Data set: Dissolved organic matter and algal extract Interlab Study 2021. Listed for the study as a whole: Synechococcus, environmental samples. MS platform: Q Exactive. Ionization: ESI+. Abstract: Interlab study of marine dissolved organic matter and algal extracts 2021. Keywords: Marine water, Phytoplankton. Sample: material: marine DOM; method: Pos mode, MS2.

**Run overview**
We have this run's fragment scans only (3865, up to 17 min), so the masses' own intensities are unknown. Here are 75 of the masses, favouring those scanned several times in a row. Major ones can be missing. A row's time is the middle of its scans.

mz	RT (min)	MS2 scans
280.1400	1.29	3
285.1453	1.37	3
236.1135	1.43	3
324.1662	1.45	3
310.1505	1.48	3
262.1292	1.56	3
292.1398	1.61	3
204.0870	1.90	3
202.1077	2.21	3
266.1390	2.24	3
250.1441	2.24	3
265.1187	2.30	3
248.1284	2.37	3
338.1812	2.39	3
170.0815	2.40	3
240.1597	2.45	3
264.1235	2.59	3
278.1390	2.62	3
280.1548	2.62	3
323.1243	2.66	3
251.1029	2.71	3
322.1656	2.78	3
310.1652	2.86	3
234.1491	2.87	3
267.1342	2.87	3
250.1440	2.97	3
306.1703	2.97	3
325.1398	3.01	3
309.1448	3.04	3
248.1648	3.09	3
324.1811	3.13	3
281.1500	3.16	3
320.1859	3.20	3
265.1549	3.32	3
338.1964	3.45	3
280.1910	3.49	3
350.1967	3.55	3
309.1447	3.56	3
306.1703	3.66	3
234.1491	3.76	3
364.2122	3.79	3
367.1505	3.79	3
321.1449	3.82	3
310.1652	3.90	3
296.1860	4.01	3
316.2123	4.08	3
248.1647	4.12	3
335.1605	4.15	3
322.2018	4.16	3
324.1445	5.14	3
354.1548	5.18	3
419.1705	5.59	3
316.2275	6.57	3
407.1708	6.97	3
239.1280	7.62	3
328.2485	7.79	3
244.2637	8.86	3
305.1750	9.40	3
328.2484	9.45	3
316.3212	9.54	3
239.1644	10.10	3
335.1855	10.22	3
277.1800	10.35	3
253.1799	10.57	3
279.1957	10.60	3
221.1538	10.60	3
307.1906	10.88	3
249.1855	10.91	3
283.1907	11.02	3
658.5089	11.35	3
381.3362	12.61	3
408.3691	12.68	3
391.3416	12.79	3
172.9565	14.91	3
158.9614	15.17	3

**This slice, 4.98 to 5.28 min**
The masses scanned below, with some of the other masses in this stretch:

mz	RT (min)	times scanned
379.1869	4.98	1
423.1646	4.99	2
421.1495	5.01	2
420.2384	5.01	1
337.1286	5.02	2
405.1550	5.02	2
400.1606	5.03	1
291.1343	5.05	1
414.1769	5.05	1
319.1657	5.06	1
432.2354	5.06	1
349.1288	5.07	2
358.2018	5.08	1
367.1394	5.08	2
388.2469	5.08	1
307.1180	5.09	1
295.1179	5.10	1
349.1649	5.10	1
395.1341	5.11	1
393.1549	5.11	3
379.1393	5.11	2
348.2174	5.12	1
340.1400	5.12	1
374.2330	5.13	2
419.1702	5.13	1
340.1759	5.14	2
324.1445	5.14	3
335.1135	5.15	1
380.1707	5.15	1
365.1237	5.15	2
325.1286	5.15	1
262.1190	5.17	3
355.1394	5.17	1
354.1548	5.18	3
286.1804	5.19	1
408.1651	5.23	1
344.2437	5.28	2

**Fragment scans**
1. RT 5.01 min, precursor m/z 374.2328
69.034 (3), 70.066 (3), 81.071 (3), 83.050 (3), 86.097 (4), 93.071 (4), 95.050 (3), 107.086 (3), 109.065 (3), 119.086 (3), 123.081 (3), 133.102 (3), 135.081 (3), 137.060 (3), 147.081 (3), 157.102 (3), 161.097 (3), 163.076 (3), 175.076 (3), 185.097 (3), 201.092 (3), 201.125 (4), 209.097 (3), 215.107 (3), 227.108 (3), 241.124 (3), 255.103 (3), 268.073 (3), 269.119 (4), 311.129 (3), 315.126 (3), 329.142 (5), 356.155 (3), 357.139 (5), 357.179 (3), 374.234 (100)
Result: Ion formula probably C22H32NO4+. (p = 0.82).
Assigned peaks: m/z 374.234 C22H32NO4+ (precursor); m/z 241.124 C16H17O2+; m/z 227.108 C15H15O2+; m/z 215.107 C14H15O2+; m/z 201.092 C13H13O2+; m/z 185.097 C13H13O+; m/z 175.076 C11H11O2+; m/z 163.076 C10H11O2+; m/z 161.097 C11H13O+; m/z 157.102 C12H13+; m/z 147.081 C10H11O+; m/z 137.060 C8H9O2+; m/z 135.081 C9H11O+; m/z 119.086 C9H11+; m/z 109.065 C7H9O+; m/z 107.086 C8H11+; m/z 95.050 C6H7O+; m/z 93.071 C7H9+; m/z 83.050 C5H7O+; m/z 81.071 C6H9+; m/z 69.034 C4H5O+

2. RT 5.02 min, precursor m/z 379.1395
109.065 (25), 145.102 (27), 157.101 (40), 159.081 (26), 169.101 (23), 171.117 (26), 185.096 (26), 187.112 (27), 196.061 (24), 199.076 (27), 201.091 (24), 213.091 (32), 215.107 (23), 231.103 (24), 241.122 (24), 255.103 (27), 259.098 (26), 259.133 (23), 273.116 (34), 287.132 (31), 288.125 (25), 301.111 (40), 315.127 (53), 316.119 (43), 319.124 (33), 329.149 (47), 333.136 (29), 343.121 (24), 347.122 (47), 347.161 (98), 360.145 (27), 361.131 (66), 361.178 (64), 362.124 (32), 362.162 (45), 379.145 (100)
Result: Ion formula probably C19H23O8+. (p = 0.81).
Assigned peaks: m/z 361.131 C19H21O7+ (loss of H2O); m/z 343.121 C19H19O6+ (loss of 2 H2O); m/z 333.136 C18H21O6+ (loss of CH2O2); m/z 259.133 C16H19O3+; m/z 259.098 C15H15O4+; m/z 255.103 C16H15O3+; m/z 241.122 C16H17O2+; m/z 231.103 C14H15O3+; m/z 215.107 C14H15O2+; m/z 213.091 C14H13O2+; m/z 201.091 C13H13O2+; m/z 199.076 C13H11O2+; m/z 187.112 C13H15O+; m/z 185.096 C13H13O+; m/z 171.117 C13H15+; m/z 169.101 C13H13+; m/z 159.081 C11H11O+; m/z 157.101 C12H13+; m/z 145.102 C11H13+; m/z 109.065 C7H9O+

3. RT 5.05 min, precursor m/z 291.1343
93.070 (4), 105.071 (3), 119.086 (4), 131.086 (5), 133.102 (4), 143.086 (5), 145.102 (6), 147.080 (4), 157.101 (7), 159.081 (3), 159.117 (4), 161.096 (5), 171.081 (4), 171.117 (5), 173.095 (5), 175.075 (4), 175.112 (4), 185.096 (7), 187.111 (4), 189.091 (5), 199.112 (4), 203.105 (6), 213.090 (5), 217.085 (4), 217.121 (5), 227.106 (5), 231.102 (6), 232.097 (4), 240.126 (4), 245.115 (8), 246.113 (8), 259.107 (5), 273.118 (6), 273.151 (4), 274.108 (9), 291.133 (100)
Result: Ion formula probably C15H19N2O4+. (p = 0.81).
Assigned peaks: m/z 291.133 C15H19N2O4+ (precursor); m/z 274.108 C15H16NO4+ (loss of NH3); m/z 246.113 C14H16NO3+ (loss of CH3NO); m/z 232.097 C13H14NO3+ (loss of C2H5NO); m/z 231.102 C14H15O3+ (loss of CH4N2O); m/z 199.112 C14H15O+ (loss of CH4N2O3); m/z 189.091 C12H13O2+; m/z 187.111 C13H15O+; m/z 185.096 C13H13O+; m/z 175.112 C12H15O+; m/z 175.075 C11H11O2+; m/z 171.117 C13H15+; m/z 171.081 C12H11O+; m/z 161.096 C11H13O+; m/z 159.117 C12H15+; m/z 159.081 C11H11O+; m/z 157.101 C12H13+; m/z 147.080 C10H11O+; m/z 145.102 C11H13+; m/z 143.086 C11H11+; m/z 131.086 C10H11+; m/z 119.086 C9H11+; m/z 105.071 C8H9+; m/z 93.070 C7H9+

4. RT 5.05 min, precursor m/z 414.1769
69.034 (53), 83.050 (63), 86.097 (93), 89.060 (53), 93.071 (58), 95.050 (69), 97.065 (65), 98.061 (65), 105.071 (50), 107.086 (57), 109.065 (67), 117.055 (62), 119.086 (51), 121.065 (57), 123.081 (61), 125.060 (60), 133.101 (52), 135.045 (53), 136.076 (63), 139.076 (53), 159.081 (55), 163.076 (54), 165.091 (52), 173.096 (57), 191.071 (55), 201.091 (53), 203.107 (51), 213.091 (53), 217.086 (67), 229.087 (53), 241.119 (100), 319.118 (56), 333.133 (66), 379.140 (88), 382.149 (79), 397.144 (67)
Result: Ion formula probably C19H28NO9+. (p = 0.53).
Assigned peaks: m/z 382.149 C18H24NO8+ (loss of CH4O); m/z 379.140 C19H23O8+ (loss of H2O + NH3); m/z 333.133 C18H21O6+; m/z 319.118 C17H19O6+; m/z 217.086 C13H13O3+; m/z 213.091 C14H13O2+; m/z 203.107 C13H15O2+; m/z 201.091 C13H13O2+; m/z 191.071 C11H11O3+; m/z 173.096 C12H13O+; m/z 165.091 C10H13O2+; m/z 163.076 C10H11O2+; m/z 159.081 C11H11O+; m/z 139.076 C8H11O2+; m/z 135.045 C8H7O2+; m/z 125.060 C7H9O2+; m/z 121.065 C8H9O+; m/z 119.086 C9H11+; m/z 117.055 C5H9O3+; m/z 109.065 C7H9O+; m/z 107.086 C8H11+; m/z 105.071 C8H9+; m/z 97.065 C6H9O+; m/z 95.050 C6H7O+; m/z 93.071 C7H9+; m/z 89.060 C4H9O2+; m/z 83.050 C5H7O+; m/z 69.034 C4H5O+

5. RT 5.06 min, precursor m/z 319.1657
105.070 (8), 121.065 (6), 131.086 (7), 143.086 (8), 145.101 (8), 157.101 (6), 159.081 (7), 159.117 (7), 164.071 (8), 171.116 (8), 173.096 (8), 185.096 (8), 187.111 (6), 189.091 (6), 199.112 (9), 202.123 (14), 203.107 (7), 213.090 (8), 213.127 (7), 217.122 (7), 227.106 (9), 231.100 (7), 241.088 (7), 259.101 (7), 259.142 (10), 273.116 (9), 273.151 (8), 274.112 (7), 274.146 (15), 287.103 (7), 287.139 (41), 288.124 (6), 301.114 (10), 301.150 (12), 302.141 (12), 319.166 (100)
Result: Likely formula C17H22N2O4 ([M+H]+, ion C17H23N2O4+). This scan alone may not settle the call. (p = 0.75).
Assigned peaks: m/z 319.166 C17H23N2O4+ (precursor); m/z 302.141 C17H20NO4+ (loss of NH3); m/z 288.124 C16H18NO4+ (loss of CH5N); m/z 287.139 C16H19N2O3+ (loss of CH4O); m/z 274.146 C16H20NO3+ (loss of CH3NO); m/z 227.106 C15H15O2+ (loss of C2H8N2O2); m/z 217.122 C14H17O2+; m/z 213.127 C15H17O+; m/z 203.107 C13H15O2+; m/z 202.123 C13H16NO+; m/z 199.112 C14H15O+; m/z 189.091 C12H13O2+; m/z 185.096 C13H13O+; m/z 173.096 C12H13O+; m/z 171.116 C13H15+; m/z 164.071 C9H10NO2+; m/z 159.117 C12H15+; m/z 159.081 C11H11O+; m/z 157.101 C12H13+; m/z 145.101 C11H13+; m/z 143.086 C11H11+; m/z 131.086 C10H11+; m/z 121.065 C8H9O+; m/z 105.070 C8H9+

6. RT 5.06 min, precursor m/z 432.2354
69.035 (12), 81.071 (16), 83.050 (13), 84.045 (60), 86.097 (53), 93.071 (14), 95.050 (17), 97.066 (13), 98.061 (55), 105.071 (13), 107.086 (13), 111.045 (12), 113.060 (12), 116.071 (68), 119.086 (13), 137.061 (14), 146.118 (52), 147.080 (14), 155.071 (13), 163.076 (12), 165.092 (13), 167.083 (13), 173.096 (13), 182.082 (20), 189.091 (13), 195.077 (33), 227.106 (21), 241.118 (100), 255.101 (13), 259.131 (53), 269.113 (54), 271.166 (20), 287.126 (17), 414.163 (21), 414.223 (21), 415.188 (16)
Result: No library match. Formula candidates: C19H34N3O8+ 0.31. Small ions: 119.086 C9H11+, 116.071 C5H10NO2+, 113.060 C6H9O2+, 111.045 C6H7O2+, 107.086 C8H11+, 105.071 C8H9+, 98.061 C5H8NO+, 97.066 C6H9O+, 95.050 C6H7O+, 93.071 C7H9+, 86.097 C5H12N+, 84.045 C4H6NO+, 83.050 C5H7O+, 81.071 C6H9+, 69.035 C4H5O+.

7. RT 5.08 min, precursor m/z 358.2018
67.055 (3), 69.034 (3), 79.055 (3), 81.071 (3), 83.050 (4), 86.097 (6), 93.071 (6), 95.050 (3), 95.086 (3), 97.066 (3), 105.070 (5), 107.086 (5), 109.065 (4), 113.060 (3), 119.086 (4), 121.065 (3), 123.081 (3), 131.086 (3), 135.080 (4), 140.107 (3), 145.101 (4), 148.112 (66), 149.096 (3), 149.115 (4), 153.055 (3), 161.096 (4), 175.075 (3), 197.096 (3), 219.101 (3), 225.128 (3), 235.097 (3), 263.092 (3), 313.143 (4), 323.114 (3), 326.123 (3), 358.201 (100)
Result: Ion formula probably C21H28NO4+. (p = 0.89).
Assigned peaks: m/z 358.201 C21H28NO4+ (precursor); m/z 313.143 C19H21O4+ (loss of C2H7N); m/z 235.097 C13H15O4+; m/z 225.128 C16H17O+; m/z 219.101 C13H15O3+; m/z 197.096 C14H13O+; m/z 175.075 C11H11O2+; m/z 161.096 C11H13O+; m/z 153.055 C8H9O3+; m/z 149.096 C10H13O+; m/z 148.112 C10H14N+; m/z 145.101 C11H13+; m/z 140.107 C8H14NO+; m/z 135.080 C9H11O+; m/z 131.086 C10H11+; m/z 121.065 C8H9O+; m/z 119.086 C9H11+; m/z 113.060 C6H9O2+; m/z 109.065 C7H9O+; m/z 107.086 C8H11+; m/z 105.070 C8H9+; m/z 97.066 C6H9O+; m/z 95.086 C7H11+; m/z 95.050 C6H7O+; m/z 93.071 C7H9+; m/z 86.097 C5H12N+; m/z 83.050 C5H7O+; m/z 81.071 C6H9+; m/z 79.055 C6H7+; m/z 69.034 C4H5O+; m/z 67.055 C5H7+

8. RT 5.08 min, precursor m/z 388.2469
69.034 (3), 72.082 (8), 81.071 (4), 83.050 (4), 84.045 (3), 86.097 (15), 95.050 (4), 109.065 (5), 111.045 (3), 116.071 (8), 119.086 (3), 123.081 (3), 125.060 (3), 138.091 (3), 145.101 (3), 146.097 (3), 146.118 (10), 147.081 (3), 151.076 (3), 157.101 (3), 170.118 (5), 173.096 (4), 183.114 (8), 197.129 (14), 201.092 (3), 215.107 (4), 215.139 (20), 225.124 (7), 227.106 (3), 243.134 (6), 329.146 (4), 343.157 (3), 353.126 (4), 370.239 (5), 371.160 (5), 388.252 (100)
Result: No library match. No formula scored well. Small ions: 170.118 C9H16NO2+, 157.101 C12H13+, 146.097 C10H12N+, 145.101 C11H13+, 119.086 C9H11+, 116.071 C5H10NO2+, 95.050 C6H7O+, 86.097 C5H12N+, 84.045 C4H6NO+, 83.050 C5H7O+, 81.071 C6H9+, 72.082 C4H10N+, 69.034 C4H5O+.

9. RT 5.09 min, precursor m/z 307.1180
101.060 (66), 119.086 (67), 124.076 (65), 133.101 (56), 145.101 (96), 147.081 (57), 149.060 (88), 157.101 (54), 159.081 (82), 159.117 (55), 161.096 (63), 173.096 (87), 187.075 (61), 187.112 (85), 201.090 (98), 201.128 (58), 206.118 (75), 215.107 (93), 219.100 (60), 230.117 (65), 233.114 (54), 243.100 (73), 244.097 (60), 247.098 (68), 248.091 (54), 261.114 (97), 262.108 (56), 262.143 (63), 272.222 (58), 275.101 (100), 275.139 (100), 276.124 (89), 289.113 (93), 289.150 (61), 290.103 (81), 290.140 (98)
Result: Likely formula C16H18O6 ([M+H]+, ion C16H19O6+).

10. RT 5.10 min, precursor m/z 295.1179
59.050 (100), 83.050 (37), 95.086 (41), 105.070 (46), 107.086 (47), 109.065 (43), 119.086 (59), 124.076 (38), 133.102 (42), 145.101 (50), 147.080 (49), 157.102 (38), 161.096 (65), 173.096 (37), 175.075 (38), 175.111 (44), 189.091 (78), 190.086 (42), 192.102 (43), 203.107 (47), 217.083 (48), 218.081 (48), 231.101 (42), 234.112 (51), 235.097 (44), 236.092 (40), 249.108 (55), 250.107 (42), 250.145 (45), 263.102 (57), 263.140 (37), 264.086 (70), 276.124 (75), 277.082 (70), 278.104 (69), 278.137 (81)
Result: Likely formula C15H18O6 ([M+H]+, ion C15H19O6+).

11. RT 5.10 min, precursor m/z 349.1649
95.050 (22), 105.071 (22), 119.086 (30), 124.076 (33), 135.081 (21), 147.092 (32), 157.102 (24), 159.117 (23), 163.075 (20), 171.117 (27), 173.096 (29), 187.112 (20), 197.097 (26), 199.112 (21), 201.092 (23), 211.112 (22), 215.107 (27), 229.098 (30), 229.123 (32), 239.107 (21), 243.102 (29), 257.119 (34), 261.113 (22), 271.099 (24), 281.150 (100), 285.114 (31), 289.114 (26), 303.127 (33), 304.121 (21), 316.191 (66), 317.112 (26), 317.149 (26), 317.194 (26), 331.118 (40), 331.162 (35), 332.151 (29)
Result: Likely formula C19H24O6 ([M+H]+, ion C19H25O6+). (p = 0.92).
Assigned peaks: m/z 285.114 C17H17O4+; m/z 261.113 C15H17O4+ (loss of C4H8O2); m/z 257.119 C16H17O3+ (loss of C3H8O3); m/z 243.102 C15H15O3+; m/z 239.107 C16H15O2+; m/z 229.123 C15H17O2+; m/z 215.107 C14H15O2+; m/z 211.112 C15H15O+; m/z 201.092 C13H13O2+; m/z 199.112 C14H15O+; m/z 197.097 C14H13O+; m/z 187.112 C13H15O+; m/z 173.096 C12H13O+; m/z 171.117 C13H15+; m/z 163.075 C10H11O2+; m/z 159.117 C12H15+; m/z 157.102 C12H13+; m/z 135.081 C9H11O+; m/z 119.086 C9H11+; m/z 105.071 C8H9+; m/z 95.050 C6H7O+

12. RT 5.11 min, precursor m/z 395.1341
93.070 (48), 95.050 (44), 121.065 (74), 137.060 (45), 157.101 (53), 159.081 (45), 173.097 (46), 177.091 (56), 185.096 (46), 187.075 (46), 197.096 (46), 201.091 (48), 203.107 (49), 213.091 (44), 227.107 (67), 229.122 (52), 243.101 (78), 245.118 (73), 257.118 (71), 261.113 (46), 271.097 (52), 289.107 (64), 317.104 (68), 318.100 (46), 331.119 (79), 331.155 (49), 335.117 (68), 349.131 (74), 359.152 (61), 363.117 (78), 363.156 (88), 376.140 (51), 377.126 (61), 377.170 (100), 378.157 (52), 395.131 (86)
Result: Likely formula C19H22O9 ([M+H]+, ion C19H23O9+). (p = 0.88).
Assigned peaks: m/z 395.131 C19H23O9+ (precursor); m/z 377.126 C19H21O8+ (loss of H2O); m/z 349.131 C18H21O7+ (loss of CH2O2); m/z 331.119 C18H19O6+ (loss of CH2O2 + H2O); m/z 317.104 C17H17O6+ (loss of C2H6O3); m/z 289.107 C16H17O5+; m/z 271.097 C16H15O4+; m/z 261.113 C15H17O4+; m/z 257.118 C16H17O3+; m/z 245.118 C15H17O3+; m/z 243.101 C15H15O3+; m/z 229.122 C15H17O2+; m/z 227.107 C15H15O2+; m/z 213.091 C14H13O2+; m/z 203.107 C13H15O2+; m/z 201.091 C13H13O2+; m/z 197.096 C14H13O+; m/z 187.075 C12H11O2+; m/z 185.096 C13H13O+; m/z 177.091 C11H13O2+; m/z 173.097 C12H13O+; m/z 159.081 C11H11O+; m/z 157.101 C12H13+; m/z 137.060 C8H9O2+; m/z 121.065 C8H9O+; m/z 95.050 C6H7O+; m/z 93.070 C7H9+

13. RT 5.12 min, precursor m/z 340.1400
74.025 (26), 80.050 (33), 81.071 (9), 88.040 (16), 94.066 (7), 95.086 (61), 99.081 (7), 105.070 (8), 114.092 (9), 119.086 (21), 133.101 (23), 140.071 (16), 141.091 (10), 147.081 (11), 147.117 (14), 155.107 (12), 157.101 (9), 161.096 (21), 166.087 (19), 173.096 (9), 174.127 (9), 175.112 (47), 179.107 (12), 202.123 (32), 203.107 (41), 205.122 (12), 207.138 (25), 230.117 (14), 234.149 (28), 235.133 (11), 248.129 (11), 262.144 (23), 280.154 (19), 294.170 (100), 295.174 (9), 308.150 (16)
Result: The ion is C16H22NO7+. (p = 0.91).
Assigned peaks: m/z 262.144 C15H20NO3+ (loss of CH2O4); m/z 248.129 C14H18NO3+ (loss of C2H4O4); m/z 235.133 C14H19O3+; m/z 234.149 C14H20NO2+; m/z 230.117 C14H16NO2+; m/z 207.138 C13H19O2+; m/z 205.122 C13H17O2+; m/z 203.107 C13H15O2+; m/z 202.123 C13H16NO+; m/z 179.107 C11H15O2+; m/z 175.112 C12H15O+; m/z 174.127 C12H16N+; m/z 173.096 C12H13O+; m/z 166.087 C9H12NO2+; m/z 161.096 C11H13O+; m/z 157.101 C12H13+; m/z 155.107 C9H15O2+; m/z 147.117 C11H15+; m/z 147.081 C10H11O+; m/z 141.091 C8H13O2+; m/z 140.071 C7H10NO2+; m/z 119.086 C9H11+; m/z 114.092 C6H12NO+; m/z 105.070 C8H9+; m/z 99.081 C6H11O+; m/z 95.086 C7H11+; m/z 94.066 C6H8N+; m/z 88.040 C3H6NO2+; m/z 81.071 C6H9+; m/z 80.050 C5H6N+; m/z 74.025 C2H4NO2+

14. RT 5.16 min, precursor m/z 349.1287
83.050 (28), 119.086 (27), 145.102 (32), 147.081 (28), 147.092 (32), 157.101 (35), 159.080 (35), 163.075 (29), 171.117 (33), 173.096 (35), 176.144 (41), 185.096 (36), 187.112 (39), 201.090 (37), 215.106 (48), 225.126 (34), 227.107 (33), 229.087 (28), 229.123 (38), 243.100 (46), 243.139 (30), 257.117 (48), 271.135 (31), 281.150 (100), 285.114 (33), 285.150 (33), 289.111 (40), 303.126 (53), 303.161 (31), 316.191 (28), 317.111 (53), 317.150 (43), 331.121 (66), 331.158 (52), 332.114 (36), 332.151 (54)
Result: Likely formula C18H20O7 ([M+H]+, ion C18H21O7+).

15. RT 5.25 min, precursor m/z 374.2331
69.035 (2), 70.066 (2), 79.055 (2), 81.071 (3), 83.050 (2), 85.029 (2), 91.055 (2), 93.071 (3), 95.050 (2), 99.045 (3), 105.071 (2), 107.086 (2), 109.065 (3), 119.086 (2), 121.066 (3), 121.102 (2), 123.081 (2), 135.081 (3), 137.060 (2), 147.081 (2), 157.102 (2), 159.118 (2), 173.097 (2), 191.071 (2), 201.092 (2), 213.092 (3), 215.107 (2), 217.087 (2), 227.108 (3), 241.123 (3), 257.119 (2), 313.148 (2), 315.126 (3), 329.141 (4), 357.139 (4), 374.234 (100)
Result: Ion formula probably C22H32NO4+. (p = 0.52).
Assigned peaks: m/z 374.234 C22H32NO4+ (precursor); m/z 257.119 C16H17O3+; m/z 241.123 C16H17O2+; m/z 227.108 C15H15O2+; m/z 217.087 C13H13O3+; m/z 215.107 C14H15O2+; m/z 213.092 C14H13O2+; m/z 201.092 C13H13O2+; m/z 191.071 C11H11O3+; m/z 173.097 C12H13O+; m/z 159.118 C12H15+; m/z 157.102 C12H13+; m/z 147.081 C10H11O+; m/z 137.060 C8H9O2+; m/z 135.081 C9H11O+; m/z 121.066 C8H9O+; m/z 119.086 C9H11+; m/z 109.065 C7H9O+; m/z 107.086 C8H11+; m/z 105.071 C8H9+; m/z 99.045 C5H7O2+; m/z 95.050 C6H7O+; m/z 93.071 C7H9+; m/z 91.055 C7H7+; m/z 85.029 C4H5O2+; m/z 83.050 C5H7O+; m/z 81.071 C6H9+; m/z 79.055 C6H7+; m/z 69.035 C4H5O+

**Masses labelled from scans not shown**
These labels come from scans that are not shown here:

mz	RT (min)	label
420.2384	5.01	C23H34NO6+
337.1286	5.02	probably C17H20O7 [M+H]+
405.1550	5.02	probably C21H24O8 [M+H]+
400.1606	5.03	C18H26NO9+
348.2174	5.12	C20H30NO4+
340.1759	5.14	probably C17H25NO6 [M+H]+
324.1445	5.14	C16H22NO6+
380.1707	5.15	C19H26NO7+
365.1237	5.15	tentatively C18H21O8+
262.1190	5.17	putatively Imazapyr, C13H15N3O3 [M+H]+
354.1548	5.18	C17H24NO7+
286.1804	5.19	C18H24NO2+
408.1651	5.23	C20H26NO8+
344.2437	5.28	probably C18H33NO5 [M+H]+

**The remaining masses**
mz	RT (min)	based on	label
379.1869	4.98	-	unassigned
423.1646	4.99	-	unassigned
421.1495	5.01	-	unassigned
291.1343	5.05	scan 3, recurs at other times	tentatively C15H19N2O4+ (perhaps background, or a peak's tail)
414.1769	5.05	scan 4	tentatively C19H28NO9+
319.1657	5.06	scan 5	probably C17H22N2O4 [M+H]+
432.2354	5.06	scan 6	unassigned
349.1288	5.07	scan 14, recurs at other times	probably C18H20O7 [M+H]+ (perhaps background, or a peak's tail)
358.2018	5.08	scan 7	tentatively C21H28NO4+
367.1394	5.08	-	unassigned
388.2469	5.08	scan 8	unassigned
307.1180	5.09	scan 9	probably C16H18O6 [M+H]+
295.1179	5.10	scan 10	probably C15H18O6 [M+H]+
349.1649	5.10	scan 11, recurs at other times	probably C19H24O6 [M+H]+ (perhaps background, or a peak's tail)
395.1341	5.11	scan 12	probably C19H22O9 [M+H]+
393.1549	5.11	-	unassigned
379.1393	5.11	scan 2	tentatively C19H23O8+
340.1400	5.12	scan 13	C16H22NO7+
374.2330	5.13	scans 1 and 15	tentatively C22H32NO4+
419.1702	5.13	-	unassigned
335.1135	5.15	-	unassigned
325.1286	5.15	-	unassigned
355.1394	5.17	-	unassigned